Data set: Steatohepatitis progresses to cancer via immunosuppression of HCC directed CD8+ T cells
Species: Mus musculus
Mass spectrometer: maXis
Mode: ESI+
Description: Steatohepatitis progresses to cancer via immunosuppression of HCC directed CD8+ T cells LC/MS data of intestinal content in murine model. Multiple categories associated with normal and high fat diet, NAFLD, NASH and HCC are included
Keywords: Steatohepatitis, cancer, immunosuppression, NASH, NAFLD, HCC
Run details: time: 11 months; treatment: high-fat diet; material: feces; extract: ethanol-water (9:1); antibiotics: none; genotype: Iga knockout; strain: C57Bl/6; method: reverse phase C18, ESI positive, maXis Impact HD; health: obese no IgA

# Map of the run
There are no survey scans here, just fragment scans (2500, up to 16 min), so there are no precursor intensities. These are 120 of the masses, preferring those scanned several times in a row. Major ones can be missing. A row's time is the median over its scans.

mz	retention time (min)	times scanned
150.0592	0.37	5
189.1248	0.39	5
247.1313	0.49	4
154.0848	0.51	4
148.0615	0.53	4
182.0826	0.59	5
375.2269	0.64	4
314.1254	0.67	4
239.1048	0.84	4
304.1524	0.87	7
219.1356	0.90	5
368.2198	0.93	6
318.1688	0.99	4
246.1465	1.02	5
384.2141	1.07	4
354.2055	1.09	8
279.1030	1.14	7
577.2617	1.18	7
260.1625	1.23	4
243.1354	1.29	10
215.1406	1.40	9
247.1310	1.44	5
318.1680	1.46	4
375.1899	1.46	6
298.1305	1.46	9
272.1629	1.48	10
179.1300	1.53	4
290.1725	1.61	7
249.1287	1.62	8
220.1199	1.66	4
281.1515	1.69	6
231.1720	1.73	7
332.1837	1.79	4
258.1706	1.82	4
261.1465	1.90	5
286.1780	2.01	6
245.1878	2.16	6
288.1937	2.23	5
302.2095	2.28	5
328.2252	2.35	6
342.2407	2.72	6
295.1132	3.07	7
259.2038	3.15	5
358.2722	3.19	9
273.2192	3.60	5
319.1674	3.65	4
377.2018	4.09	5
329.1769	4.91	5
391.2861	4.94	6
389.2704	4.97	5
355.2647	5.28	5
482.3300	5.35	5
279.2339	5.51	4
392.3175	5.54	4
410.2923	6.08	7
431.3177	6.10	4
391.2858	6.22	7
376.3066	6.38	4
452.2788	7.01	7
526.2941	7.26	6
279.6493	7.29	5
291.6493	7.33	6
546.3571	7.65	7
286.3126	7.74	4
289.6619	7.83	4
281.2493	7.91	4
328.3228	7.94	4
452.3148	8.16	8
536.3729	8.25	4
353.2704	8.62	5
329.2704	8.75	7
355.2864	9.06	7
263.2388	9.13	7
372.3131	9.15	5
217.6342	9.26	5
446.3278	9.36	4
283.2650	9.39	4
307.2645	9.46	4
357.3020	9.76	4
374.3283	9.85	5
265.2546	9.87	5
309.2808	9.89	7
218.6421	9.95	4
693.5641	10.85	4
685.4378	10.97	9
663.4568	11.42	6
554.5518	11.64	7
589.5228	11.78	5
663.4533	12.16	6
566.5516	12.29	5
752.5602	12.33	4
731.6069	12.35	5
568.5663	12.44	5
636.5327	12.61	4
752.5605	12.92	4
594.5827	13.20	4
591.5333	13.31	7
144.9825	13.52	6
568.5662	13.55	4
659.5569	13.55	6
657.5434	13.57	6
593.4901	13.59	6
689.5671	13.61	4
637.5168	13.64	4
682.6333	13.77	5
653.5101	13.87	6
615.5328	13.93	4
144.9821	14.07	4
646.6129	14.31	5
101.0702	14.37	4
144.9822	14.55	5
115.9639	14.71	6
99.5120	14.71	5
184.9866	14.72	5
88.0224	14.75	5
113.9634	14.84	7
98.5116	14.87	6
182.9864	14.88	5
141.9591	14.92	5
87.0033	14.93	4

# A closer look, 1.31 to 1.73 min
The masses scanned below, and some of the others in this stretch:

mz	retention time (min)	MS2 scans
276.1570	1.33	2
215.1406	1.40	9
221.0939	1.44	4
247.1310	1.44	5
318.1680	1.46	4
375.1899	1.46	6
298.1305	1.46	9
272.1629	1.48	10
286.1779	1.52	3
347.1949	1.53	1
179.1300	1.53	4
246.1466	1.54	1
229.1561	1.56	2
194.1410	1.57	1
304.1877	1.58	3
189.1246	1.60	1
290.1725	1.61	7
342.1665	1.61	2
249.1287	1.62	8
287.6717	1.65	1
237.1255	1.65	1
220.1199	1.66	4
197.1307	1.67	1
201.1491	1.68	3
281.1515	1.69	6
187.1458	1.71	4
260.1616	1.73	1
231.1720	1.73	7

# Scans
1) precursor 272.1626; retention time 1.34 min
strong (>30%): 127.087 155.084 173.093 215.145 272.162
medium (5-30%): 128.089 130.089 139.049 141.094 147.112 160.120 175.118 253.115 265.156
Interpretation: Ion formula probably C12H22N3O4+. A better scan would help confirm this.

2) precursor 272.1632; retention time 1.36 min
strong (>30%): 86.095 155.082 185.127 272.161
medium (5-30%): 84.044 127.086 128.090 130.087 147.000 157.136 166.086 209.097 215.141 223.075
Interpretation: Ion formula probably C12H22N3O4+. A better scan would help confirm this.

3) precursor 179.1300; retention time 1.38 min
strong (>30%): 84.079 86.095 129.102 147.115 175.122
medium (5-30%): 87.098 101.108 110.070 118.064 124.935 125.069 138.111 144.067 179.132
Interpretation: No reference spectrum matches. Formula: undetermined. By mass alone: 101.108 C5H13N2+.

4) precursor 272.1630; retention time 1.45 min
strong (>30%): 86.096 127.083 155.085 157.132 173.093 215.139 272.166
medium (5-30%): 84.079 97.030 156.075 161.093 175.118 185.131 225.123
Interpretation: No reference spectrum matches. Formula: undetermined. By mass alone: 155.085 C12H11+, 97.030 C5H5O2+, 86.096 C5H12N+, 84.079 C5H10N+. Often a marker: 86.096 (leucine or isoleucine immonium), 84.079 (lysine or pipecolate immonium); isomers are possible.

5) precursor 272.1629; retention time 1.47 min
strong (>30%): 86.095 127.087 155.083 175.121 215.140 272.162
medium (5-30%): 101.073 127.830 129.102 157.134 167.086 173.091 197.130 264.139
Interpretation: Tentatively Gly-Pro-Val, CC(C)C(NC(=O)C1CCCN1C(=O)CN)C(=O)O or a related isomer (C12H21N3O4, [M+H]+). A better scan would help confirm this.

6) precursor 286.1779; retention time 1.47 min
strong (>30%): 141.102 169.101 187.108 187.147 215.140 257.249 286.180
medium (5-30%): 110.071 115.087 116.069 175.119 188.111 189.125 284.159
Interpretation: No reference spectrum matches. Formula: undetermined. By mass alone: 116.069 C5H10NO2+, 115.087 C5H11N2O+.

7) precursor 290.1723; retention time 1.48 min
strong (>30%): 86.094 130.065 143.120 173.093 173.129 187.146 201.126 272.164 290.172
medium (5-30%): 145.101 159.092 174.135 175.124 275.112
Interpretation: Ion formula probably C12H24N3O5+. A better scan would help confirm this.

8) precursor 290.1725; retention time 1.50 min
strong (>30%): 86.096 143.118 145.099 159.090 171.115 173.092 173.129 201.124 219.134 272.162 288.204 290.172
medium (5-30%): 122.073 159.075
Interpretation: C12H24N3O5+; most likely C12H23N3O5 as [M+H]+. No structure assigned. A better scan would help confirm this.

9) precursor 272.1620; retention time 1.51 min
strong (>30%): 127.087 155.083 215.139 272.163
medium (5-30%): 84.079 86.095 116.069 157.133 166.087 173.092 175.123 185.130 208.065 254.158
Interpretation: Tentatively Gly-Pro-Val, CC(C)C(NC(=O)C1CCCN1C(=O)CN)C(=O)O or a related isomer (C12H21N3O4, [M+H]+). A better scan would help confirm this.

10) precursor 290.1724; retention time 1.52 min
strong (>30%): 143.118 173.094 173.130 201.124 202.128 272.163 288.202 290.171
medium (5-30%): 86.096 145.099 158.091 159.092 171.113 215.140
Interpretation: Ion formula probably C12H24N3O5+. A better scan would help confirm this.
Ranked candidates for C12H23N3O5 [M+H]+: Thr-Ala-Val, CC(NC(=O)C(N)C(C)O)C(=O)NC(C(=O)O)C(C)C, p=6%; Gly-Leu-Thr, CC(C)CC(NC(=O)CN)C(=O)NC(C(=O)O)C(C)O, p=4%; something else, p=90%

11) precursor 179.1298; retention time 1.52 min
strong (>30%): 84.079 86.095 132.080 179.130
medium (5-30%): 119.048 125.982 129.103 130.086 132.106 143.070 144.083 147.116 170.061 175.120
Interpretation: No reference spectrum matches. Formula: undetermined. By mass alone: 86.095 C5H12N+, 84.079 C5H10N+. Often a marker: 86.095 (leucine or isoleucine immonium), 84.079 (lysine or pipecolate immonium); isomers are possible.

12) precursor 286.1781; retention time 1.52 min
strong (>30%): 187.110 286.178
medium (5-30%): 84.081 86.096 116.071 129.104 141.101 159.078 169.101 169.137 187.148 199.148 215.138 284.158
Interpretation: Ion formula probably C13H24N3O4+. A better scan would help confirm this.
Ranked candidates for C13H23N3O4 [M+H]+: Ala-Pro-Val, CC(N)C(=O)N1CCCC1C(=O)NC(C(=O)O)C(C)C, p=35%; something else, p=65%

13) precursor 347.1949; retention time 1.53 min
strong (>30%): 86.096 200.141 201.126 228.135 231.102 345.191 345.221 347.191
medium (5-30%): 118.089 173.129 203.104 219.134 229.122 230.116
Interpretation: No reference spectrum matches. Ranked ion formulas (unconfirmed): C19H27N2O4+ 0.08. By mass alone: 86.096 C5H12N+. Often a marker: 86.096 (leucine or isoleucine immonium); isomers are possible.

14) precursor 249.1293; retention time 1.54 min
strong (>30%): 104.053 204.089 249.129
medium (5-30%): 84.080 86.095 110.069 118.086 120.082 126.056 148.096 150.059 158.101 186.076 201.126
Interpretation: Tentatively met-val, CSCCC(N)C(=O)NC(C(=O)O)C(C)C or a related isomer (C10H20N2O3S, [M+H]+). Likely class: Carboxylic acids and derivatives. A better scan would help confirm this.
Ranked candidates for C10H20N2O3S [M+H]+: met-val, CSCCC(N)C(=O)NC(C(=O)O)C(C)C, p=36%; something else, p=64%

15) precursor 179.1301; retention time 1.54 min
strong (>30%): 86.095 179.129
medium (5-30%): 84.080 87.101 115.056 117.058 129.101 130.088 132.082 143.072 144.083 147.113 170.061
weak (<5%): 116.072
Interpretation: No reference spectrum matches. Ranked ion formulas (unconfirmed): C9H15N4+ 0.10. By mass alone: 86.095 C5H12N+, 84.080 C5H10N+. Often a marker: 86.095 (leucine or isoleucine immonium); isomers are possible.

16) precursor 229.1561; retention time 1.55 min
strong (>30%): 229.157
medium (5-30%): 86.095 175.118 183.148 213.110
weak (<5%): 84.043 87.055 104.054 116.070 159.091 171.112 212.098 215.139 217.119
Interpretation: The ion is C11H21N2O3+. A better scan would help confirm this.

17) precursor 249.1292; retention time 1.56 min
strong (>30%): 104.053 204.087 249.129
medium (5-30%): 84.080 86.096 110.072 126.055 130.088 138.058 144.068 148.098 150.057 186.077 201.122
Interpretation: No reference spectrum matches. Formula: undetermined. By mass alone: 86.096 C5H12N+, 84.080 C5H10N+. Often a marker: 86.096 (leucine or isoleucine immonium), 84.080 (lysine or pipecolate immonium); isomers are possible.

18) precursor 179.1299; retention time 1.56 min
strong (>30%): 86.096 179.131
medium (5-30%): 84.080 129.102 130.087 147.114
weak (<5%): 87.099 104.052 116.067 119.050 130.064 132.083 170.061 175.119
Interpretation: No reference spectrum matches. Formula: undetermined. By mass alone: 86.096 C5H12N+, 84.080 C5H10N+. Often a marker: 86.096 (leucine or isoleucine immonium); isomers are possible.

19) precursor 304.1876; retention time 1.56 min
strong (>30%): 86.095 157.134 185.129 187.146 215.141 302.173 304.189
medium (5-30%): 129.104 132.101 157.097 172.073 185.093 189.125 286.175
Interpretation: Ion formula probably C13H26N3O5+.
Ranked candidates for C13H25N3O5 [M+H]+: Ala-Leu-Thr, CC(C)CC(NC(=O)C(C)N)C(=O)NC(C(=O)O)C(C)O, p=9%; Ala-Thr-Leu, CC(C)CC(NC(=O)C(NC(=O)C(C)N)C(C)O)C(=O)O, p=4%; Ala-Ile-Thr, CCC(C)C(NC(=O)C(C)N)C(=O)NC(C(=O)O)C(C)O, p=3%; something else, p=84%

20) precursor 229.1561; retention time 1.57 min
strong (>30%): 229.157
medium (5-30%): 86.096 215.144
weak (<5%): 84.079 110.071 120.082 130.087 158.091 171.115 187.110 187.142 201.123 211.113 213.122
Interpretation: The ion is C11H21N2O3+. A better scan would help confirm this.

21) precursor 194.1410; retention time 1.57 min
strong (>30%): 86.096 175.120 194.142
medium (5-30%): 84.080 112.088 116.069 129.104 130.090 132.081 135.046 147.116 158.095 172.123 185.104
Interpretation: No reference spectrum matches. Ranked ion formulas (unconfirmed): C8H20NO4+ 0.13. By mass alone: 86.096 C5H12N+. Often a marker: 86.096 (leucine or isoleucine immonium); isomers are possible.

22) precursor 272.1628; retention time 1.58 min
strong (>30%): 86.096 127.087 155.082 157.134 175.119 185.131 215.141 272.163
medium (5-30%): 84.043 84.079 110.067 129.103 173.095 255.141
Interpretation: Tentatively Gly-Pro-Val, CC(C)C(NC(=O)C1CCCN1C(=O)CN)C(=O)O or a related isomer (C12H21N3O4, [M+H]+). A better scan would help confirm this.

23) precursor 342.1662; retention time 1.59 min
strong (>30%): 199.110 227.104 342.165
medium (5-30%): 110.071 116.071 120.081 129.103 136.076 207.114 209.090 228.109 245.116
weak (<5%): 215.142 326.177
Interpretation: Fragments: 227.104 C10H15N2O4+, 207.114 C11H15N2O2+, 136.076 C8H10NO+, 129.103 C6H13N2O+, 116.071 C5H10NO2+, 110.071 C5H8N3+. C15H24N3O6+; most likely C15H23N3O6 as [M+H]+. No structure assigned.

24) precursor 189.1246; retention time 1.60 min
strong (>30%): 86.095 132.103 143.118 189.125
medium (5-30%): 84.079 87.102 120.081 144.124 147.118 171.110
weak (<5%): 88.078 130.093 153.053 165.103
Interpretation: Tentatively Gly-Leu, CC(C)CC(NC(=O)CN)C(=O)O or a related isomer (C8H16N2O3, [M+H]+). Likely class: Carboxylic acids and derivatives. A better scan would help confirm this.

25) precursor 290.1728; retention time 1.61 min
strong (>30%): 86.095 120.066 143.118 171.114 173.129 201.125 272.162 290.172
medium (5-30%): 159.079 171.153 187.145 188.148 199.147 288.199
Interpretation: C12H24N3O5+; most likely C12H23N3O5 as [M+H]+. No structure assigned.

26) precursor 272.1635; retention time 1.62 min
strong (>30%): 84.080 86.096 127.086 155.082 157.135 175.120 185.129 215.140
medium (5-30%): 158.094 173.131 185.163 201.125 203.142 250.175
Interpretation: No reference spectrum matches. Formula: undetermined. By mass alone: 86.096 C5H12N+, 84.080 C5H10N+. Often a marker: 86.096 (leucine or isoleucine immonium), 84.080 (lysine or pipecolate immonium); isomers are possible.

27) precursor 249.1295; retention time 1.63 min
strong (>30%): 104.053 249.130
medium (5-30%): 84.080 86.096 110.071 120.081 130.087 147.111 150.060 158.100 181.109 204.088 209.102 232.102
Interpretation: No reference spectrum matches. Ranked ion formulas (unconfirmed): C10H21N2O3S+ 0.59. If right, neutral C10H20N2O3S, [M+H]+. Under C10H21N2O3S+: assigned product ions: 120.081 C8H10N+, 104.053 C4H10NS+, 86.096 C5H12N+, 84.080 C5H10N+. Losses from the precursor: NH3 to 232.102.

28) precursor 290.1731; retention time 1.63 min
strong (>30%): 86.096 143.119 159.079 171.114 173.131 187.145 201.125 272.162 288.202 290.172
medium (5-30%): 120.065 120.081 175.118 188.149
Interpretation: C12H24N3O5+; most likely C12H23N3O5 as [M+H]+. No structure assigned.

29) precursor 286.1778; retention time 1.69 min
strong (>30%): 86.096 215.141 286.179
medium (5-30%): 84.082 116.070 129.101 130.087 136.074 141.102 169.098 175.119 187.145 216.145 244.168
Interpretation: Assigned ions: 169.098 C8H13N2O2+, 86.096 C5H12N+. C13H24N3O4+; most likely C13H23N3O4 as [M+H]+. No structure assigned.
Ranked candidates for C13H23N3O4 [M+H]+: Ala-Pro-Val, CC(N)C(=O)N1CCCC1C(=O)NC(C(=O)O)C(C)C, p=24%; something else, p=76%

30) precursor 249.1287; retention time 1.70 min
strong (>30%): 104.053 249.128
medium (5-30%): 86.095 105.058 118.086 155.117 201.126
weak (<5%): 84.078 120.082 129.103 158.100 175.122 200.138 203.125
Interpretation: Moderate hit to met-val, CSCCC(N)C(=O)NC(C(=O)O)C(C)C; C10H20N2O3S as [M+H]+. The formula is firmer than the structure. Class: Carboxylic acids and derivatives.

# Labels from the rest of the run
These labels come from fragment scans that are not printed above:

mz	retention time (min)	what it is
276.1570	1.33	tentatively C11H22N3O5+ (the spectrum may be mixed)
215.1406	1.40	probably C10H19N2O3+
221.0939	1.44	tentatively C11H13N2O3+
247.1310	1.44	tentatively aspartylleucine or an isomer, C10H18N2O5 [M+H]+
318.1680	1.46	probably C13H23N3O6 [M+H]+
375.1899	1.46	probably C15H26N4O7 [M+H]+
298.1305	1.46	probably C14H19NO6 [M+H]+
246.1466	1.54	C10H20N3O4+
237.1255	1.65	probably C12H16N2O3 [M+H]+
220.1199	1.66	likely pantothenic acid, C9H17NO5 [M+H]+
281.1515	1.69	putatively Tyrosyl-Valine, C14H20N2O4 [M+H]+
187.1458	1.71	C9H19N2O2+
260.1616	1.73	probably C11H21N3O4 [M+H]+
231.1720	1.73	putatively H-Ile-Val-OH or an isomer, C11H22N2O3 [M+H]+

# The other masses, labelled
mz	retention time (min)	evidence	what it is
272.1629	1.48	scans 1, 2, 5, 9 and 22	tentatively Gly-Pro-Val or an isomer, C12H21N3O4 [M+H]+
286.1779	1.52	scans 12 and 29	probably C13H23N3O4 [M+H]+
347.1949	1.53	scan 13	unassigned
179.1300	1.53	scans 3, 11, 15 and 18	unassigned
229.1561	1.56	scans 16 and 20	probably C11H21N2O3+
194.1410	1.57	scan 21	unassigned
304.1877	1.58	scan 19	tentatively C13H26N3O5+
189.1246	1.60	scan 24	tentatively Gly-Leu or an isomer, C8H16N2O3 [M+H]+
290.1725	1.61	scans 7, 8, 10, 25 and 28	probably C12H23N3O5 [M+H]+
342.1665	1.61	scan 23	probably C15H23N3O6 [M+H]+
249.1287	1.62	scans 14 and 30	tentatively met-val or an isomer, C10H20N2O3S [M+H]+
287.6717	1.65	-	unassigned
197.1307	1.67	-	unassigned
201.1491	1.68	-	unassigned